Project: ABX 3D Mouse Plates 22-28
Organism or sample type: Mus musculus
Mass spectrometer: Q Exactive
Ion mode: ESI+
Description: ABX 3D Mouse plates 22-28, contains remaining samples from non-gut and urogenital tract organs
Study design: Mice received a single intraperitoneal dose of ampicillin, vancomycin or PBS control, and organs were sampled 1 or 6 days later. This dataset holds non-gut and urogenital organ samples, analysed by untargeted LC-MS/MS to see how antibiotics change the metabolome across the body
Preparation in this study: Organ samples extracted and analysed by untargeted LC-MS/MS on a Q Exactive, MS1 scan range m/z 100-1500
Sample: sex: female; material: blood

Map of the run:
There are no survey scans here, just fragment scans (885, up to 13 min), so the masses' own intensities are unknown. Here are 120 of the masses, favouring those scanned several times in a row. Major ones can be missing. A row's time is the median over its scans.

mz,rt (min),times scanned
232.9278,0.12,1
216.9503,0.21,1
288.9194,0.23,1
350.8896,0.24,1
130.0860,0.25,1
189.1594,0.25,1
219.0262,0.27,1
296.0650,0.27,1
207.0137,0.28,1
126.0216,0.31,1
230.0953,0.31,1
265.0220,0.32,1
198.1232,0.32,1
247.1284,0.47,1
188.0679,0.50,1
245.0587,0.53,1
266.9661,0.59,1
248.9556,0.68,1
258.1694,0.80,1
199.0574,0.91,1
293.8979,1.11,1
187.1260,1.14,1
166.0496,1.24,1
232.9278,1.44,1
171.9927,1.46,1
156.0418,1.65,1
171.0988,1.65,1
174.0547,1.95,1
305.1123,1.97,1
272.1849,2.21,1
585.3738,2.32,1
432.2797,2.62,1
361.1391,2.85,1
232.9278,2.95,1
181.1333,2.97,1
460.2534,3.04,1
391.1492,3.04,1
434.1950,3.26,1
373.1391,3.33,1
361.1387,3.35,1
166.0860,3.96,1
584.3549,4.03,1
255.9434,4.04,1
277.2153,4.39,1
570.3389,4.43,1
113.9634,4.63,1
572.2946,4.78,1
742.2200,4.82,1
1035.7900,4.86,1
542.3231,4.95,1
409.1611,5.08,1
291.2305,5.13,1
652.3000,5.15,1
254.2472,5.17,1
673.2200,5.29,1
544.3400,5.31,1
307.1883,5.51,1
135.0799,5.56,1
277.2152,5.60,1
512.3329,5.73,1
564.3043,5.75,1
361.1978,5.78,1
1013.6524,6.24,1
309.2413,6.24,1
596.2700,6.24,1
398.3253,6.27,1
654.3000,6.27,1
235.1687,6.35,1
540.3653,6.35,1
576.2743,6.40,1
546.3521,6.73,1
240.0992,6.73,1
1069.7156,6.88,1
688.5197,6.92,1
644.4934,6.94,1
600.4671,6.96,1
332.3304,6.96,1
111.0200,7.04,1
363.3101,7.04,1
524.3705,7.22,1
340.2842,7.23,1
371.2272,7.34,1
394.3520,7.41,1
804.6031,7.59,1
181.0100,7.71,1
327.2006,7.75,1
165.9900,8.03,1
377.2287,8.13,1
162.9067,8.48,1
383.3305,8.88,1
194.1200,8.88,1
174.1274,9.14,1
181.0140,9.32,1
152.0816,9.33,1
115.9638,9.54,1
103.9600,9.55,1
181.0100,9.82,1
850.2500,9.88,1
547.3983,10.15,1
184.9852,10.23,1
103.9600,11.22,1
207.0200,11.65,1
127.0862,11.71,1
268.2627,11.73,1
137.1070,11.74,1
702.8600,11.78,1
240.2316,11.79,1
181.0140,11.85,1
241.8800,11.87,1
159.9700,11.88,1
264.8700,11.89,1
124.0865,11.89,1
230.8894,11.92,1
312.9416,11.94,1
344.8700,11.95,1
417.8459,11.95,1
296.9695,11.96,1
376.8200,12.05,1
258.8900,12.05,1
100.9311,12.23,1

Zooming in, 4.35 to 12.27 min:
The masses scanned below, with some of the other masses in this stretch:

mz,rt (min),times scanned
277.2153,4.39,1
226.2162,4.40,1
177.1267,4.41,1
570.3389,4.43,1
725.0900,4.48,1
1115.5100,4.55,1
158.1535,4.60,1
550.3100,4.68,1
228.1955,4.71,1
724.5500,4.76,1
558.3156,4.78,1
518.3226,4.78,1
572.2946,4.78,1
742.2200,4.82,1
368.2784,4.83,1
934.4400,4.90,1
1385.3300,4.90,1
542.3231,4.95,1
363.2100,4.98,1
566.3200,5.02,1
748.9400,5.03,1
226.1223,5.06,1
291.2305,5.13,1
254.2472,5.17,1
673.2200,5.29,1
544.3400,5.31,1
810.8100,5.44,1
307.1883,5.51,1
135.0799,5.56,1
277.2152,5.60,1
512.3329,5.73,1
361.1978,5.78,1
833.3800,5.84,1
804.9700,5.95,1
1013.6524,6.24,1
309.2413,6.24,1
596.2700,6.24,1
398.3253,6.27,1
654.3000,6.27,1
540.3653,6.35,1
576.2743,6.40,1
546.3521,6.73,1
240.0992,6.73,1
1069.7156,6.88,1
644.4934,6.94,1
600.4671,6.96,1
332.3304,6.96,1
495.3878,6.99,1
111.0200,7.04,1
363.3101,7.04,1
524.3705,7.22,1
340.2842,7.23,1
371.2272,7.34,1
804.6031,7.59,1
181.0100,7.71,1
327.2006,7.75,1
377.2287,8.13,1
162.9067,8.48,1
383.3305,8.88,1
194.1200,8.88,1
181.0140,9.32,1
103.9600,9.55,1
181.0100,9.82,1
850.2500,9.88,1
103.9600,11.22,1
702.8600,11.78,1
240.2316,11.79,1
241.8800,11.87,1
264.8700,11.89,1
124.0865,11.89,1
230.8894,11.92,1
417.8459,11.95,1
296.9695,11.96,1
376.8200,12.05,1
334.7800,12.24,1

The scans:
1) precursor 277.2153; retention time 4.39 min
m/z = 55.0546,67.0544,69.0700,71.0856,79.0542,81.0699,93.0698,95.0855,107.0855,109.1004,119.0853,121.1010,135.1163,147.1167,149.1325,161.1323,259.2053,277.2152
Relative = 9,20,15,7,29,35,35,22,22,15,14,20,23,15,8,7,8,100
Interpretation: The ion is C18H29O2+. (p = 1.00).
Peak formulas, by exact mass:
55.0546: C4H7+
67.0544: C5H7+
69.0700: C5H9+
71.0856: C5H11+
79.0542: C6H7+
81.0699: C6H9+
93.0698: C7H9+
95.0855: C7H11+
107.0855: C8H11+
109.1004: C8H13+
119.0853: C9H11+
121.1010: C9H13+
135.1163: C10H15+
147.1167: C11H15+
149.1325: C11H17+
161.1323: C12H17+
259.2053: C18H27O+ loss of H2O
277.2152: precursor

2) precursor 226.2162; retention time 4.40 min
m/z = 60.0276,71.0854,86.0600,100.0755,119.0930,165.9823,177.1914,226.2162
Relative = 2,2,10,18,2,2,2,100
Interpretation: The ion is C14H28NO+. (p = 0.94).
Peak formulas, by exact mass:
71.0854: C5H11+
86.0600: C4H8NO+
100.0755: C5H10NO+
226.2162: precursor

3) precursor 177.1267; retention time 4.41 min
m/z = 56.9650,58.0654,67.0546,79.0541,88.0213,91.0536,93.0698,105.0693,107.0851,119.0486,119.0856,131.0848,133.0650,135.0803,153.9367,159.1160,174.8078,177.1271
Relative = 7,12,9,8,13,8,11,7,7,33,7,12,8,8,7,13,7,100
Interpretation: The ion is C12H17O+. (p = 0.97).
Peak formulas, by exact mass:
67.0546: C5H7+
79.0541: C6H7+ loss of C6H10O
91.0536: C7H7+ loss of C5H10O
93.0698: C7H9+ loss of C5H8O
105.0693: C8H9+ loss of C4H8O
107.0851: C8H11+ loss of C4H6O
119.0486: C8H7O+ loss of C4H10
119.0856: C9H11+ loss of C3H6O
131.0848: C10H11+ loss of C2H6O
133.0650: C9H9O+ loss of C3H8
135.0803: C9H11O+ loss of C3H6
159.1160: C12H15+ loss of H2O
177.1271: precursor

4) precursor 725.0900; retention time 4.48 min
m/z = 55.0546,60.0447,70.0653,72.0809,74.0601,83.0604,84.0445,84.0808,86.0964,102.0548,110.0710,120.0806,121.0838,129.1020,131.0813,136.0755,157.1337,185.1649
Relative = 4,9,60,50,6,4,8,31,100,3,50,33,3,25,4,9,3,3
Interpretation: By mass alone: 136.0755 C8H10NO+, 129.1020 C6H13N2O+, 120.0806 C8H10N+, 110.0710 C5H8N3+, 86.0964 C5H12N+, 84.0808 C5H10N+, 84.0445 C4H6NO+, 74.0601 C3H8NO+, 72.0809 C4H10N+, 70.0653 C4H8N+, 60.0447 C2H6NO+. No confident formula. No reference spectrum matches.

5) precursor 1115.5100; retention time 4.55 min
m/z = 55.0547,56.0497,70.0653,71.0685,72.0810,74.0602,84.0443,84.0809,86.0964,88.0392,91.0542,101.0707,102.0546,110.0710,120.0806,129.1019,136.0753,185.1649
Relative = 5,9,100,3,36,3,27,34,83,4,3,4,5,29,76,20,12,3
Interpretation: By mass alone: 136.0753 C8H10NO+, 129.1019 C6H13N2O+, 120.0806 C8H10N+, 110.0710 C5H8N3+, 86.0964 C5H12N+, 84.0809 C5H10N+, 84.0443 C4H6NO+, 72.0810 C4H10N+, 70.0653 C4H8N+, 56.0497 C3H6N+. No confident formula. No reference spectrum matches.

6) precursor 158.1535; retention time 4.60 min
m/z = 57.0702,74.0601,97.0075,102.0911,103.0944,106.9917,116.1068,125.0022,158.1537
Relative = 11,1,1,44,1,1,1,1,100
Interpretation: C9H20NO+; most likely C9H19NO as [M+H]+. No structure assigned. (p = 0.98).
Peak formulas, by exact mass:
57.0702: C4H9+
102.0911: C5H12NO+ loss of C4H8
158.1537: precursor

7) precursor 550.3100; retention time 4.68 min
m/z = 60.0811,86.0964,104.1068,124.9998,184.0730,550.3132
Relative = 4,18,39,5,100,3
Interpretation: The ion is C26H49NO9P+. (p = 0.93). Class: Glycerophospholipids.
Peak formulas, by exact mass:
60.0811: C3H10N+
86.0964: C5H12N+
104.1068: C5H14NO+
124.9998: C2H6O4P+
184.0730: C5H15NO4P+
550.3132: precursor

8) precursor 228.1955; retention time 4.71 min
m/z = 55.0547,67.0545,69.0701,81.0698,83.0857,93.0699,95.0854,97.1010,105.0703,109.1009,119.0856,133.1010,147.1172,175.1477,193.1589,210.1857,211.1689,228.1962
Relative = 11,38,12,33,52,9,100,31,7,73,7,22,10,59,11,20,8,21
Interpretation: The ion is C13H26NO2+. (p = 1.00).
Peak formulas, by exact mass:
55.0547: C4H7+
67.0545: C5H7+
69.0701: C5H9+
81.0698: C6H9+
83.0857: C6H11+
93.0699: C7H9+
95.0854: C7H11+
97.1010: C7H13+
105.0703: C8H9+
109.1009: C8H13+
119.0856: C9H11+
133.1010: C10H13+
147.1172: C11H15+
175.1477: C13H19+ loss of 2 H2O + NH3
193.1589: C13H21O+ loss of H2O + NH3
210.1857: C13H24NO+ loss of H2O
211.1689: C13H23O2+ loss of NH3
228.1962: precursor

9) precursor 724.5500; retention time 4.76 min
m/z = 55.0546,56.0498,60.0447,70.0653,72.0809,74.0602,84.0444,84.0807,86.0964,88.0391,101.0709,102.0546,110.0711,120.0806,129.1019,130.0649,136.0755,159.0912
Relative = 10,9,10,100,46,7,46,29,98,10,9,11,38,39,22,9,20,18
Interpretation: By mass alone: 159.0912 C10H11N2+, 136.0755 C8H10NO+, 130.0649 C9H8N+, 129.1019 C6H13N2O+, 120.0806 C8H10N+, 110.0711 C5H8N3+, 102.0546 C4H8NO2+, 101.0709 C4H9N2O+, 88.0391 C3H6NO2+, 86.0964 C5H12N+, 84.0807 C5H10N+, 84.0444 C4H6NO+, 74.0602 C3H8NO+, 72.0809 C4H10N+, 70.0653 C4H8N+, 60.0447 C2H6NO+, 56.0498 C3H6N+, 55.0546 C4H7+. No confident formula. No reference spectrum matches.

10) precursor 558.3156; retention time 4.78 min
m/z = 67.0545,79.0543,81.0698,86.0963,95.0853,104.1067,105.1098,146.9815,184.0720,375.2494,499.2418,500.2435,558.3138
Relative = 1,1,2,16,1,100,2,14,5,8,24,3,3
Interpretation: C26H50NNaO8P+; most likely C26H50NO8P as [M+Na]+. No structure assigned. (p = 0.98). Class: Glycerophospholipids.
Peak formulas, by exact mass:
86.0963: C5H12N+
104.1067: C5H14NO+
146.9815: C2H5NaO4P+
375.2494: C21H36NaO4+
499.2418: C23H41NaO8P+ loss of C3H9N
558.3138: precursor

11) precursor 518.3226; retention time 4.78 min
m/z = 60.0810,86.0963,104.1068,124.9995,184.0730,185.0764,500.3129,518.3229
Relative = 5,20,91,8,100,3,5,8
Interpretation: Appears at about the same time as scan 10, and the two masses fit one molecule, C26H50NO8P, as [M+Na]+ there and [M+H-H2O]+ here. Without that clue: Lipid: LPC 18:3 (C26H48NO7P, [M+H]+).
Peak formulas, by exact mass:
60.0810: C3H10N+
86.0963: C5H12N+
104.1068: C5H14NO+
124.9995: C2H6O4P+
184.0730: C5H15NO4P+
500.3129: C26H47NO6P+ loss of H2O
518.3229: precursor

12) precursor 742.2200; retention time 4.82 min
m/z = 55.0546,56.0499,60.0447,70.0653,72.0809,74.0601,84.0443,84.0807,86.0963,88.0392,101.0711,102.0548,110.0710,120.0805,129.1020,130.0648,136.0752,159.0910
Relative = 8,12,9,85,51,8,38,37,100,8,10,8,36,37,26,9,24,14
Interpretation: By mass alone: 159.0910 C10H11N2+, 130.0648 C9H8N+, 129.1020 C6H13N2O+, 120.0805 C8H10N+, 110.0710 C5H8N3+, 102.0548 C4H8NO2+, 101.0711 C4H9N2O+, 88.0392 C3H6NO2+, 86.0963 C5H12N+, 84.0807 C5H10N+, 84.0443 C4H6NO+, 74.0601 C3H8NO+, 72.0809 C4H10N+, 70.0653 C4H8N+, 60.0447 C2H6NO+, 56.0499 C3H6N+, 55.0546 C4H7+. No confident formula. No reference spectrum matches.

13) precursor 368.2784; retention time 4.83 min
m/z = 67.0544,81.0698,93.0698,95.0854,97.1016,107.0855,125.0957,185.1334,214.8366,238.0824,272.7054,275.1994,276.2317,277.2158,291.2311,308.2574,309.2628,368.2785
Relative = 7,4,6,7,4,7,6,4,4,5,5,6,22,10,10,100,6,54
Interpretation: The ion is C21H38NO4+. (p = 1.00).
Peak formulas, by exact mass:
67.0544: C5H7+
81.0698: C6H9+
93.0698: C7H9+
95.0854: C7H11+
97.1016: C7H13+
107.0855: C8H11+
125.0957: C8H13O+
275.1994: C18H27O2+
276.2317: C18H30NO+ loss of C3H8O3
277.2158: C18H29O2+ loss of C3H9NO2
291.2311: C19H31O2+ loss of C2H7NO2
308.2574: C19H34NO2+ loss of C2H4O2
368.2785: precursor

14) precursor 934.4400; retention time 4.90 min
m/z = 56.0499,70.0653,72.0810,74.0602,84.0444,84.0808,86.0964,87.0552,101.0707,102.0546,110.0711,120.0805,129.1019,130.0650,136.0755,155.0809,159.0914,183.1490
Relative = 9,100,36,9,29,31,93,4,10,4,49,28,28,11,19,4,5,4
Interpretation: By mass alone: 136.0755 C8H10NO+, 130.0650 C9H8N+, 129.1019 C6H13N2O+, 120.0805 C8H10N+, 110.0711 C5H8N3+, 101.0707 C4H9N2O+, 86.0964 C5H12N+, 84.0808 C5H10N+, 84.0444 C4H6NO+, 74.0602 C3H8NO+, 72.0810 C4H10N+, 70.0653 C4H8N+, 56.0499 C3H6N+. No confident formula. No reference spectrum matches.

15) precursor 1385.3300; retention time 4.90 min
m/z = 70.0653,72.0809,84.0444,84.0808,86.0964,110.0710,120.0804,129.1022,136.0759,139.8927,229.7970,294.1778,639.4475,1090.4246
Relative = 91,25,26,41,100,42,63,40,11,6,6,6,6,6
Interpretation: By mass alone: 136.0759 C8H10NO+, 129.1022 C6H13N2O+, 120.0804 C8H10N+, 110.0710 C5H8N3+, 86.0964 C5H12N+, 84.0808 C5H10N+, 84.0444 C4H6NO+, 72.0809 C4H10N+, 70.0653 C4H8N+. No confident formula. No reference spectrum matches.

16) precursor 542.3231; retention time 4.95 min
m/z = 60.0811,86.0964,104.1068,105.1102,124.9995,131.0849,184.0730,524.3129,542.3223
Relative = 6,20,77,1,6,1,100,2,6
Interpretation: lysophosphatidylcholine; LPC 20:5; C28H48NO7P; [M+H]+. The chain is known only by its carbons and double bonds.
Peak formulas, by exact mass:
60.0811: C3H10N+
86.0964: C5H12N+
104.1068: C5H14NO+
124.9995: C2H6O4P+
184.0730: C5H15NO4P+
542.3223: precursor

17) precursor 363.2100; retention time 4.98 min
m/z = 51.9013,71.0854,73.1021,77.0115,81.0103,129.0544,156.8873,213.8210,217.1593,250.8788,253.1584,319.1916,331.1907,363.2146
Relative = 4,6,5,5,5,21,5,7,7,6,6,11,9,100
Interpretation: By mass alone: 129.0544 C6H9O3+, 71.0854 C5H11+. No confident formula. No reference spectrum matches.

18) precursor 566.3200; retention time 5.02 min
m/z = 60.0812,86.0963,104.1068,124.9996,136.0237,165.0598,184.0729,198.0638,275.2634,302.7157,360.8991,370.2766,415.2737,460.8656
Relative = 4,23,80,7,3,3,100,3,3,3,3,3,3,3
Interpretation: The ion is C28H50NNaO7P+. (p = 0.98). Class: Glycerophospholipids.
Peak formulas, by exact mass:
86.0963: C5H12N+
104.1068: C5H14NO+

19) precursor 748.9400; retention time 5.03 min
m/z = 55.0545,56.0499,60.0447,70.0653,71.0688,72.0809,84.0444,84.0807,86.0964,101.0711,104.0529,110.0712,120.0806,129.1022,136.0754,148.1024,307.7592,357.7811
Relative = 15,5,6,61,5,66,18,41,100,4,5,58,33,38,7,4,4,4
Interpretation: By mass alone: 136.0754 C8H10NO+, 129.1022 C6H13N2O+, 120.0806 C8H10N+, 110.0712 C5H8N3+, 86.0964 C5H12N+, 84.0807 C5H10N+, 84.0444 C4H6NO+, 72.0809 C4H10N+, 70.0653 C4H8N+, 60.0447 C2H6NO+, 55.0545 C4H7+. No confident formula. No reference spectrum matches.

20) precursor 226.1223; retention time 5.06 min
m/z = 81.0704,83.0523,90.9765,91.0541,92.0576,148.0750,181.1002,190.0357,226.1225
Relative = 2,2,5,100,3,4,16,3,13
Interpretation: The ion is C15H16NO+. (p = 1.00).
Peak formulas, by exact mass:
91.0541: C7H7+
148.0750: C9H10NO+ loss of C6H6
181.1002: C14H13+ loss of CH3NO
226.1225: precursor

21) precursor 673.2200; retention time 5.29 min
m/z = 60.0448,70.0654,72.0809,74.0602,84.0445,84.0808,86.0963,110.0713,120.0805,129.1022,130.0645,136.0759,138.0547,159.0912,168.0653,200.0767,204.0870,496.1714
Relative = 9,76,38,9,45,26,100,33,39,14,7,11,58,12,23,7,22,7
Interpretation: By mass alone: 168.0653 C8H10NO3+, 159.0912 C10H11N2+, 138.0547 C7H8NO2+, 136.0759 C8H10NO+, 130.0645 C9H8N+, 129.1022 C6H13N2O+, 120.0805 C8H10N+, 110.0713 C5H8N3+, 86.0963 C5H12N+, 84.0808 C5H10N+, 84.0445 C4H6NO+, 74.0602 C3H8NO+, 72.0809 C4H10N+, 70.0654 C4H8N+, 60.0448 C2H6NO+. No confident formula. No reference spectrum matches.

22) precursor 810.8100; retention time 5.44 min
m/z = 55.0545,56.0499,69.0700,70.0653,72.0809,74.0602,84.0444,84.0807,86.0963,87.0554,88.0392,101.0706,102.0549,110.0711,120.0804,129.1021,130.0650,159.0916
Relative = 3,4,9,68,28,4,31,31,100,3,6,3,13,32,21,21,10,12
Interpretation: By mass alone: 159.0916 C10H11N2+, 130.0650 C9H8N+, 129.1021 C6H13N2O+, 120.0804 C8H10N+, 110.0711 C5H8N3+, 102.0549 C4H8NO2+, 88.0392 C3H6NO2+, 86.0963 C5H12N+, 84.0807 C5H10N+, 84.0444 C4H6NO+, 72.0809 C4H10N+, 70.0653 C4H8N+, 69.0700 C5H9+. No confident formula. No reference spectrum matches.

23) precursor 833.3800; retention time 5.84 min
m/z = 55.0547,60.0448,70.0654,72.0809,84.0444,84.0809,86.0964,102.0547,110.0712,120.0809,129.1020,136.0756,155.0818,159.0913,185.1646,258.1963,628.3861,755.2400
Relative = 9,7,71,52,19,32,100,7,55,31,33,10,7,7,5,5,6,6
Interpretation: By mass alone: 159.0913 C10H11N2+, 155.0818 C7H11N2O2+, 136.0756 C8H10NO+, 129.1020 C6H13N2O+, 120.0809 C8H10N+, 110.0712 C5H8N3+, 102.0547 C4H8NO2+, 86.0964 C5H12N+, 84.0809 C5H10N+, 84.0444 C4H6NO+, 72.0809 C4H10N+, 70.0654 C4H8N+, 60.0448 C2H6NO+, 55.0547 C4H7+. No confident formula. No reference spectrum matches.

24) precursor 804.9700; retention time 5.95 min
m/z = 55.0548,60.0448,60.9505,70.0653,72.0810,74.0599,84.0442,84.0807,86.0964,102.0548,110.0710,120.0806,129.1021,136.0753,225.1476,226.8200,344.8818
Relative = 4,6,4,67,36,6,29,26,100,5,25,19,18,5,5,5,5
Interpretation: By mass alone: 136.0753 C8H10NO+, 129.1021 C6H13N2O+, 120.0806 C8H10N+, 110.0710 C5H8N3+, 102.0548 C4H8NO2+, 86.0964 C5H12N+, 84.0807 C5H10N+, 84.0442 C4H6NO+, 74.0599 C3H8NO+, 72.0810 C4H10N+, 70.0653 C4H8N+, 60.0448 C2H6NO+. No confident formula. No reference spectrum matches.

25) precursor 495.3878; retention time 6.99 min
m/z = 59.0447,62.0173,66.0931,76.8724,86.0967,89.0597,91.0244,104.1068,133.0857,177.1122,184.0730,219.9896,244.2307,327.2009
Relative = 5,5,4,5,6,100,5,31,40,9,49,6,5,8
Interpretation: By mass alone: 133.0857 C6H13O3+, 104.1068 C5H14NO+, 89.0597 C4H9O2+, 86.0967 C5H12N+. No confident formula. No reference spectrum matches.

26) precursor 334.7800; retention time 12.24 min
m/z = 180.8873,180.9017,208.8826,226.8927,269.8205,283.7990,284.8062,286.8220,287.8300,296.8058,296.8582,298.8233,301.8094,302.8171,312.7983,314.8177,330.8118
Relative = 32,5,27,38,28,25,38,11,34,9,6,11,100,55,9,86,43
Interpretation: Likely inorganic or metal-containing ion. (p = 0.65)

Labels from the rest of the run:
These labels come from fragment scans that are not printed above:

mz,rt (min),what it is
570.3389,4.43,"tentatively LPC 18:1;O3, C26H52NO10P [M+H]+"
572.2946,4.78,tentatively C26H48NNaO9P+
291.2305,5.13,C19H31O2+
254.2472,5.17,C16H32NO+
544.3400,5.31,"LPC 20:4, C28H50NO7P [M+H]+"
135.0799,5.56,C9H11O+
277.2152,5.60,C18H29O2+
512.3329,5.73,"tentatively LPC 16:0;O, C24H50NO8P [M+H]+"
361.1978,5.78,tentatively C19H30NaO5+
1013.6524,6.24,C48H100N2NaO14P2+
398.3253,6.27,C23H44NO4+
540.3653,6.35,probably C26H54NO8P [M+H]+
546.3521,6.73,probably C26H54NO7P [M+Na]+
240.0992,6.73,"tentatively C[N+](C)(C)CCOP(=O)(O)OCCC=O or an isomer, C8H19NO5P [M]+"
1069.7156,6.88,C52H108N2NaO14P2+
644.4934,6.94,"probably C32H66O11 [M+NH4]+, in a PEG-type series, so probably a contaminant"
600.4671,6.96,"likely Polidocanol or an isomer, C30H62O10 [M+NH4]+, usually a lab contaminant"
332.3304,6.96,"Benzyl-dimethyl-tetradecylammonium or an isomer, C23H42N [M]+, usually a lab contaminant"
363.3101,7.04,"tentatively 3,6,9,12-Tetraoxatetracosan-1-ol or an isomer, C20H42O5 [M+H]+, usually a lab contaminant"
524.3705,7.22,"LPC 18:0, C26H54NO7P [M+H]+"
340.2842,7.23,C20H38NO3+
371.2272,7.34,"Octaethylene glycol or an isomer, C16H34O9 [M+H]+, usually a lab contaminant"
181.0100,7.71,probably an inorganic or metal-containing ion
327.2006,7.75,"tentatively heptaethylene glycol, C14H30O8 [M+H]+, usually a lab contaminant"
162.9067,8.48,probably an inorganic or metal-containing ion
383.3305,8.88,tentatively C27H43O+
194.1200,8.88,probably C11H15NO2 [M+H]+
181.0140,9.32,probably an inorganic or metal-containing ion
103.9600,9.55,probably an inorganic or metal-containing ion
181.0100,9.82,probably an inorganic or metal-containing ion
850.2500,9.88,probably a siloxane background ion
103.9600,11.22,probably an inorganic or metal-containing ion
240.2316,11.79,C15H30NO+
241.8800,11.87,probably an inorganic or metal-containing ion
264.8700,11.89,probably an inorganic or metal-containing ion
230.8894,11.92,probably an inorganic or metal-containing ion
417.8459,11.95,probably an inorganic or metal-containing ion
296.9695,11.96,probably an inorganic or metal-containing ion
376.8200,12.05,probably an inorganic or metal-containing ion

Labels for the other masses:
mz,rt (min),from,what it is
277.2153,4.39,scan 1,C18H29O2+
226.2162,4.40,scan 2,C14H28NO+
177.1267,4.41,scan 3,C12H17O+
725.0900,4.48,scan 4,unassigned
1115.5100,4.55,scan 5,unassigned
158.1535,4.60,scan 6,probably C9H19NO [M+H]+
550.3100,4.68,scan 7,C26H49NO9P+
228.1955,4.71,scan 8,C13H26NO2+
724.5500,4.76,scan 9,unassigned
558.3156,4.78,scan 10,probably C26H50NO8P [M+Na]+
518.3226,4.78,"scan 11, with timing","LPC 18:3, C26H48NO7P [M+H]+, though it may just be [M+H-H2O]+ of the molecule that gives 558.3156 (C26H50NO8P)"
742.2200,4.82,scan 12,unassigned
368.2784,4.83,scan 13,C21H38NO4+
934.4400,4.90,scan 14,unassigned
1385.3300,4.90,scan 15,unassigned
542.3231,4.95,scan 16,"LPC 20:5, C28H48NO7P [M+H]+"
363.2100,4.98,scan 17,unassigned
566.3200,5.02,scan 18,C28H50NNaO7P+
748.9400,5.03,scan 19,unassigned
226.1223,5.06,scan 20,C15H16NO+
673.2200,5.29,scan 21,unassigned
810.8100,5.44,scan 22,unassigned
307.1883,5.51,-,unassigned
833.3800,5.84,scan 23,unassigned
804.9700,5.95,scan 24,unassigned
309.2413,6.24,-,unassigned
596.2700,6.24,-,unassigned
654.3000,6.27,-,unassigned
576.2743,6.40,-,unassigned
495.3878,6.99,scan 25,unassigned
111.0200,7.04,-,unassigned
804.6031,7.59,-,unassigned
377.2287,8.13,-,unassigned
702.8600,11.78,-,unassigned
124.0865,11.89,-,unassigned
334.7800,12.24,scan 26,probably an inorganic or metal-containing ion